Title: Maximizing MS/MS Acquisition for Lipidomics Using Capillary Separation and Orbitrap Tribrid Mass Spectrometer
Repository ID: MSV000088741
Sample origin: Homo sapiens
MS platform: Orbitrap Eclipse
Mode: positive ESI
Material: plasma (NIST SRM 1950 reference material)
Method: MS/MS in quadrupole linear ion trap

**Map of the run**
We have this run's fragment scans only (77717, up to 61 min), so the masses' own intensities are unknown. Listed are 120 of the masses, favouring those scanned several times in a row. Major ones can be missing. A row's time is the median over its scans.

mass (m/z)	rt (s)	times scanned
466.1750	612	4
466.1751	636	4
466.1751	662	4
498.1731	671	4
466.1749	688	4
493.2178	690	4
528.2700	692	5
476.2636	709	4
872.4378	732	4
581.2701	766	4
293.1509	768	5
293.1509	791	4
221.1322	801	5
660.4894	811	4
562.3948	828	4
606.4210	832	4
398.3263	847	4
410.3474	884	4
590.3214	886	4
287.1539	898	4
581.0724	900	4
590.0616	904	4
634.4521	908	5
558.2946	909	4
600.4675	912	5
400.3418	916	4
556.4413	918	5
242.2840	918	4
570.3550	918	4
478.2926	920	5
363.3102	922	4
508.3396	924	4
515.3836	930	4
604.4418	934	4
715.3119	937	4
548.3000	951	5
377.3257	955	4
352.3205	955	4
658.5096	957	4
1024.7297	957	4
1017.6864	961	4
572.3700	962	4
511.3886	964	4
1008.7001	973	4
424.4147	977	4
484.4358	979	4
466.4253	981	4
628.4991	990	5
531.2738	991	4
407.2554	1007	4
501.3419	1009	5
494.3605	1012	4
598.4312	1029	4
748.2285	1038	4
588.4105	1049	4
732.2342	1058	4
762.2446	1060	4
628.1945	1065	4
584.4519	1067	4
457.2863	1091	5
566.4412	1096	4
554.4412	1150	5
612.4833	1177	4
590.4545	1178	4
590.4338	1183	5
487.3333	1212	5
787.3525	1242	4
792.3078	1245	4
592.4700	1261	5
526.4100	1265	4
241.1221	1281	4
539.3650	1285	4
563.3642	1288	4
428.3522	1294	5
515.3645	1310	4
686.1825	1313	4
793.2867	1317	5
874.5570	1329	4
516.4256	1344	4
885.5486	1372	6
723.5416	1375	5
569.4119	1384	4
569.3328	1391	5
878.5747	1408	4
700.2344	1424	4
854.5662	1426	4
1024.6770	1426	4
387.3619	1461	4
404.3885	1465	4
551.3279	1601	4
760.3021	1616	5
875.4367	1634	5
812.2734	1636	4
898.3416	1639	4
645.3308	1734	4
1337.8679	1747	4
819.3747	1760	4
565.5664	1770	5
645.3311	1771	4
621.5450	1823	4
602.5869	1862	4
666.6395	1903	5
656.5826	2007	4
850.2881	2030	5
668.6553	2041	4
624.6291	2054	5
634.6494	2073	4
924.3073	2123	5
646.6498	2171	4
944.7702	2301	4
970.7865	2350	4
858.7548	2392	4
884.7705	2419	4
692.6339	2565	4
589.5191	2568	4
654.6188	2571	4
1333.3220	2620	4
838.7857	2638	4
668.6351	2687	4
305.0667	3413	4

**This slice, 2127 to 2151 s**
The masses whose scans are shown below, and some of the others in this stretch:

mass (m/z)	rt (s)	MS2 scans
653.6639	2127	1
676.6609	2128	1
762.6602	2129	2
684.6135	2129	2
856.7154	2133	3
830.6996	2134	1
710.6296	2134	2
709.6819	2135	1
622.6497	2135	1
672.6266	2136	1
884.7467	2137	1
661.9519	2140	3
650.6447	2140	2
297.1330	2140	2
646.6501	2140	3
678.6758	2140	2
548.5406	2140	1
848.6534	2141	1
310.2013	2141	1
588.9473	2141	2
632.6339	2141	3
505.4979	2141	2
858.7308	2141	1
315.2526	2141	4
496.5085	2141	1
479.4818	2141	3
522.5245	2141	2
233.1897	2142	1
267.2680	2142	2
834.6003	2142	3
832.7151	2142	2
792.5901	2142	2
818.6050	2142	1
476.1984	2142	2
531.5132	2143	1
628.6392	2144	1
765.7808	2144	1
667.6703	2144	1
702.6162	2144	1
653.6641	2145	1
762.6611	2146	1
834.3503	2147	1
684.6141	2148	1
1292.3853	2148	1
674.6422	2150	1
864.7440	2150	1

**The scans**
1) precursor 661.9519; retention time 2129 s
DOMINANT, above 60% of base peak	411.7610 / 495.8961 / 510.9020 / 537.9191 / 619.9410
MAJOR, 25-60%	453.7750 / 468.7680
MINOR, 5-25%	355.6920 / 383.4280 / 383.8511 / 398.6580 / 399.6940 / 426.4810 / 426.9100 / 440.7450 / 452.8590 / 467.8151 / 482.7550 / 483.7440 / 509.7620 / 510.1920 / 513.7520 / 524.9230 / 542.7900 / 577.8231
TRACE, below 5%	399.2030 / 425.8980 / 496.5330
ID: Likely inorganic or metal-containing ion. Estimated probability 0.65.

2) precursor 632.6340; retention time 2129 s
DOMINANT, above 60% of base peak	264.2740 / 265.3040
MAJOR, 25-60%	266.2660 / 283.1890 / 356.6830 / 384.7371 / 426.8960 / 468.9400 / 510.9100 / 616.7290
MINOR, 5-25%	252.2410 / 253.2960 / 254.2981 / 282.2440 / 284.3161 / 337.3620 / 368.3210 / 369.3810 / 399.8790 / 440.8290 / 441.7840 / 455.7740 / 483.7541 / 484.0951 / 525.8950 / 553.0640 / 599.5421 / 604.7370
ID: Best ion formula, uncertain: C42H82NO2+. Much of the strong signal is not assigned to this ion.

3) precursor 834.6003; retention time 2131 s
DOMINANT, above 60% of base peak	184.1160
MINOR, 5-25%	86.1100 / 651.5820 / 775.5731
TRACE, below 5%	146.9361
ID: Best ion formula, uncertain: C48H85NO8P+. A better scan would help confirm this. Much of the strong signal is not assigned to this ion.

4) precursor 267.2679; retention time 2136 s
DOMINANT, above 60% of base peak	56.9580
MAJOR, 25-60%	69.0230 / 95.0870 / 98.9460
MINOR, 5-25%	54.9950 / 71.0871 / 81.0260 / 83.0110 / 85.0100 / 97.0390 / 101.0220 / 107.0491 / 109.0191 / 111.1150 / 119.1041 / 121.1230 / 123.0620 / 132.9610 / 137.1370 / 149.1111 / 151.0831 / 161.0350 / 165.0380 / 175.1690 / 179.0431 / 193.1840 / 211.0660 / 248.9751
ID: Not annotated.

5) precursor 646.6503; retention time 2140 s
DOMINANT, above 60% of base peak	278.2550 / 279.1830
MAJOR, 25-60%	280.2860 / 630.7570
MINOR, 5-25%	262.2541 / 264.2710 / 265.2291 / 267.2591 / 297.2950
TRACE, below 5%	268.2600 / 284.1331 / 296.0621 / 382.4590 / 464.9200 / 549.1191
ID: Best ion formula, uncertain: C43H84NO2+. Much of the strong signal is not assigned to this ion.

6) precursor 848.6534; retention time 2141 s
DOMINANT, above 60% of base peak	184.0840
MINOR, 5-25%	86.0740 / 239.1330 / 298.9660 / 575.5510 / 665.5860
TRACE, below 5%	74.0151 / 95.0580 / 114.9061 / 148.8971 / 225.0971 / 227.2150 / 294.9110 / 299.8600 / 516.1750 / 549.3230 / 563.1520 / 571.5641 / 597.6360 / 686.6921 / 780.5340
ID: Best ion formula, uncertain: C50H91NO7P+. A better scan would help confirm this. Much of the strong signal is not assigned to this ion.

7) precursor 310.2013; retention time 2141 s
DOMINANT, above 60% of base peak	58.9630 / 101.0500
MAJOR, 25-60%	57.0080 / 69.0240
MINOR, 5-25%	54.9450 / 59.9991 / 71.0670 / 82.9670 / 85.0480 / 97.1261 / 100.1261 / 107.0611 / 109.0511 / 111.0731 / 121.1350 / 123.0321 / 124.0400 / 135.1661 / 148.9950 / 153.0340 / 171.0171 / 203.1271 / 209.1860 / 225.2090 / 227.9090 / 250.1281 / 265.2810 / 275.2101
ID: Best ion formula, uncertain: C17H28NO4+. Much of the strong signal is not assigned to this ion.

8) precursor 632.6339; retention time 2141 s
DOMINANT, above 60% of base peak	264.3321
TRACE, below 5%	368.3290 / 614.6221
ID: Composition C42H82NO2+; not identified further. A better scan would help confirm this. Much of the strong signal is not assigned to this ion.

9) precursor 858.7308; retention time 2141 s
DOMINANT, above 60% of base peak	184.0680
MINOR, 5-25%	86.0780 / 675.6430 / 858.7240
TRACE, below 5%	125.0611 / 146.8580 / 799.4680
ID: Best ion formula, uncertain: C50H101NO7P+. Much of the strong signal is not assigned to this ion.

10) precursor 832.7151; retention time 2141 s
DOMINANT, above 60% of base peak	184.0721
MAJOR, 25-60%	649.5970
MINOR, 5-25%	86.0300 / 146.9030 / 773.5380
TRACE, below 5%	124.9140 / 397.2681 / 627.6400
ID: Level 3: PC O-40:0 | C48H98NO7P | [M+H]+.
Assigned peaks: 184.0721 = C5H15NO4P+

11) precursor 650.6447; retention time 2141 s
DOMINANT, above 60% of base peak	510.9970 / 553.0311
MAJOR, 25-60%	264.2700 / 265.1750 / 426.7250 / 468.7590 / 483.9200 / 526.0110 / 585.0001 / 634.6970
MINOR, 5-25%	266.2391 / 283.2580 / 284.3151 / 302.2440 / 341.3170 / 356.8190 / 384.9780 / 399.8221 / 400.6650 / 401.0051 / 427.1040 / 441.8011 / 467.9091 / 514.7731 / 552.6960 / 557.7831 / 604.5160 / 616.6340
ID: Best ion formula, uncertain: C42H84NO3+. Much of the strong signal is not assigned to this ion.

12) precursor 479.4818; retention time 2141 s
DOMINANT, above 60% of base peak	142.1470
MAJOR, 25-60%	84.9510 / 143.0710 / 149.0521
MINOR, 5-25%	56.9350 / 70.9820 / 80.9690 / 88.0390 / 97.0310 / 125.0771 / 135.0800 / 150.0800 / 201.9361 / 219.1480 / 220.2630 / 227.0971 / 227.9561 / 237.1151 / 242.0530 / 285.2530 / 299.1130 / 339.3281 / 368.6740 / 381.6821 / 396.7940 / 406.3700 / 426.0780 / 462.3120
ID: No confident match or formula.

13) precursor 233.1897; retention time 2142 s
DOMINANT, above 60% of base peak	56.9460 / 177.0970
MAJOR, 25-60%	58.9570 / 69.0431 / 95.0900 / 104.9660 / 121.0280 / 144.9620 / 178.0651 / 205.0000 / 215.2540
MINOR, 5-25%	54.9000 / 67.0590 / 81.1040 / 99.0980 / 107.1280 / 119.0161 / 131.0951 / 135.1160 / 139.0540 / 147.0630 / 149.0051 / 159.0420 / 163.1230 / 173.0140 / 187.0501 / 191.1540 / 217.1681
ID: Unknown.

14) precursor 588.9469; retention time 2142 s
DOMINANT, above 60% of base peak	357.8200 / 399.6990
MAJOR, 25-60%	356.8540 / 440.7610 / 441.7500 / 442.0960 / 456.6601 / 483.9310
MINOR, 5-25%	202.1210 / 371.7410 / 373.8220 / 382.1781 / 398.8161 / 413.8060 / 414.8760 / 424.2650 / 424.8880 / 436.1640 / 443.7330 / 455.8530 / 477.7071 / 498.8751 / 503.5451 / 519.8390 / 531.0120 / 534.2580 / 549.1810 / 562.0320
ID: Likely inorganic or metal-containing ion. Estimated probability 0.65.

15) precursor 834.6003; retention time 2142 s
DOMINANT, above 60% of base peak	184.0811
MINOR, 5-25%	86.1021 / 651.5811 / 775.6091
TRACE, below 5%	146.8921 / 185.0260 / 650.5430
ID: Best ion formula, uncertain: C48H85NO8P+. A better scan would help confirm this.

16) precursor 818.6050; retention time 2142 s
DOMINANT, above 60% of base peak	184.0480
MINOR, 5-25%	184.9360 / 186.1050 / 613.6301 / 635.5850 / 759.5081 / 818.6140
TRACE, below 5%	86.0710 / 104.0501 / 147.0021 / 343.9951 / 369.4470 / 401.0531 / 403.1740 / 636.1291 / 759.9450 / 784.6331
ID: Best ion formula, uncertain: C48H85NO7P+. A better scan would help confirm this. Estimated probability 0.72.

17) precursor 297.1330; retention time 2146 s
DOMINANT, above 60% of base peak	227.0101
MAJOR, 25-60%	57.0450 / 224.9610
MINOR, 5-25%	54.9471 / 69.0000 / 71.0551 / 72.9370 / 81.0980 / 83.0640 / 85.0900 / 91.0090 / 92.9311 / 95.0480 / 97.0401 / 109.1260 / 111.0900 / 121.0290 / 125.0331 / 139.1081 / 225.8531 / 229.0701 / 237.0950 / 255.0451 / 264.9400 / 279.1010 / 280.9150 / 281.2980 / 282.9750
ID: Losses from the precursor: C5H8 to 229.0701.

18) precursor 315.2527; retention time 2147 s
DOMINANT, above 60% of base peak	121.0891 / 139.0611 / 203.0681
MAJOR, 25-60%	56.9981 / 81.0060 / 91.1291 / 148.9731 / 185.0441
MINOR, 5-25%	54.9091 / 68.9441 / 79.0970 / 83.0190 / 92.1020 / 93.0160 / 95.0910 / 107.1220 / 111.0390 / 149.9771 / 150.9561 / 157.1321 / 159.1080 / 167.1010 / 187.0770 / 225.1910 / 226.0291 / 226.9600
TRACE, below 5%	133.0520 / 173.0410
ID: Composition C18H35O4+; not identified further. A better scan would help confirm this. Much of the strong signal is not assigned to this ion.

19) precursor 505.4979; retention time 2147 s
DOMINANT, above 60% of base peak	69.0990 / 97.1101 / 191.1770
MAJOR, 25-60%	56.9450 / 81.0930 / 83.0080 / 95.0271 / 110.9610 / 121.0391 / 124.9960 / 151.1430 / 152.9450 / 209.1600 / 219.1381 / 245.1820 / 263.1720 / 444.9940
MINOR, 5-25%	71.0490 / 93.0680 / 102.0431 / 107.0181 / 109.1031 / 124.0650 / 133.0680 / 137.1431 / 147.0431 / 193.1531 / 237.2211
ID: Best ion formula, uncertain: C34H65O2+. Much of the strong signal is not assigned to this ion.

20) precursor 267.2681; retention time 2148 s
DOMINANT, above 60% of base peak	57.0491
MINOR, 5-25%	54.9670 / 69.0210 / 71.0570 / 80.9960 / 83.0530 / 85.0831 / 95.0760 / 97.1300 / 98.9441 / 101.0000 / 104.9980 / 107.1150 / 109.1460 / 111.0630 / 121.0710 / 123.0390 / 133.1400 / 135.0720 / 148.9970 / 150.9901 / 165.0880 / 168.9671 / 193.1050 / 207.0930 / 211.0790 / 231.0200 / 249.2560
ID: Best ion formula, uncertain: C18H35O+. Much of the strong signal is not assigned to this ion.

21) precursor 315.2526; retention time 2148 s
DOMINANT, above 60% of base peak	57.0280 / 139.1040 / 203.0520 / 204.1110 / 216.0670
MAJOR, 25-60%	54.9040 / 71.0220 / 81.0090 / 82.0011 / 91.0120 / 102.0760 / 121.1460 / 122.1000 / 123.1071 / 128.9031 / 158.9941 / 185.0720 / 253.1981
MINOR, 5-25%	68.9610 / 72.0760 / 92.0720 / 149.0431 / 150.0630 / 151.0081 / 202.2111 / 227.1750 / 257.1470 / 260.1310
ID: Composition C18H35O4+; not identified further. A better scan would help confirm this. Much of the strong signal is not assigned to this ion.

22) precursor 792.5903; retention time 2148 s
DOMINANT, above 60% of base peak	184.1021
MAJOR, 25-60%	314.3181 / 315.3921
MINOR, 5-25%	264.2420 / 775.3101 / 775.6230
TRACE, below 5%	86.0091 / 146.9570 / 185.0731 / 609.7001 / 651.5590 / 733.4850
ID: Best ion formula, uncertain: C46H83NO7P+.

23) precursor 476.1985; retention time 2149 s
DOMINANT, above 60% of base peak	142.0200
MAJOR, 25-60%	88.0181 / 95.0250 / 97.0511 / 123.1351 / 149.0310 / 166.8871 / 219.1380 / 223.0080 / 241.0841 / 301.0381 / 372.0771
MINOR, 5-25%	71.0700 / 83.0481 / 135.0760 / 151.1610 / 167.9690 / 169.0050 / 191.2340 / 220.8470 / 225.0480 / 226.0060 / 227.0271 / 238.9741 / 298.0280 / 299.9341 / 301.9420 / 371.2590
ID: Unassigned.

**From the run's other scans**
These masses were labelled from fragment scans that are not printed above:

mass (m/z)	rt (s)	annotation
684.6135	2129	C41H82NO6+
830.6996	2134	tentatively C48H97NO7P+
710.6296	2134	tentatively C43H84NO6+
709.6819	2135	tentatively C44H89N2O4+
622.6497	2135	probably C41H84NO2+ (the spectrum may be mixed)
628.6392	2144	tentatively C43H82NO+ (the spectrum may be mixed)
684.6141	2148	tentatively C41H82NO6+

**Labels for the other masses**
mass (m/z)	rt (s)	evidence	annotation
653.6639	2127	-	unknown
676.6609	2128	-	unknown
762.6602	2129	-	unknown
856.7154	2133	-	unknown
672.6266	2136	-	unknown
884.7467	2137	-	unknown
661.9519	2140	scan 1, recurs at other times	probably an inorganic or metal-containing ion (perhaps background, or a peak's tail)
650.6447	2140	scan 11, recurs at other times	tentatively C42H84NO3+ (the spectrum may be mixed) (perhaps background, or a peak's tail)
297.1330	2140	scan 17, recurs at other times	unknown (perhaps background, or a peak's tail)
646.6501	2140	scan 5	tentatively C43H84NO2+ (the spectrum may be mixed)
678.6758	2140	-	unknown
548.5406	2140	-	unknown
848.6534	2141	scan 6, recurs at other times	tentatively C50H91NO7P+ (the spectrum may be mixed) (perhaps background, or a peak's tail)
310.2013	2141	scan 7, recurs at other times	tentatively C17H28NO4+ (the spectrum may be mixed) (perhaps background, or a peak's tail)
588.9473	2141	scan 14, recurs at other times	probably an inorganic or metal-containing ion (perhaps background, or a peak's tail)
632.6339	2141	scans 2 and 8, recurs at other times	tentatively C42H82NO2+ (the spectrum may be mixed) (perhaps background, or a peak's tail)
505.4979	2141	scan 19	tentatively C34H65O2+ (the spectrum may be mixed)
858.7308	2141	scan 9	tentatively C50H101NO7P+ (the spectrum may be mixed)
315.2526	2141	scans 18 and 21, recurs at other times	probably C18H35O4+ (the spectrum may be mixed) (perhaps background, or a peak's tail)
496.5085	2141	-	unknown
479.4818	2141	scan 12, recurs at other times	unknown (perhaps background, or a peak's tail)
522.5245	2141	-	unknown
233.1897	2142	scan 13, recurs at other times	unknown (perhaps background, or a peak's tail)
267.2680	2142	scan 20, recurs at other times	tentatively C18H35O+ (the spectrum may be mixed) (perhaps background, or a peak's tail)
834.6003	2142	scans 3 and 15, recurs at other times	tentatively C48H85NO8P+ (the spectrum may be mixed) (perhaps background, or a peak's tail)
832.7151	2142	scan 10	PC O-40:0, C48H98NO7P [M+H]+
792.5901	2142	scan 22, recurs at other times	tentatively C46H83NO7P+ (perhaps background, or a peak's tail)
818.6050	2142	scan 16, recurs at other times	tentatively C48H85NO7P+ (perhaps background, or a peak's tail)
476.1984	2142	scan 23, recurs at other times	unknown (perhaps background, or a peak's tail)
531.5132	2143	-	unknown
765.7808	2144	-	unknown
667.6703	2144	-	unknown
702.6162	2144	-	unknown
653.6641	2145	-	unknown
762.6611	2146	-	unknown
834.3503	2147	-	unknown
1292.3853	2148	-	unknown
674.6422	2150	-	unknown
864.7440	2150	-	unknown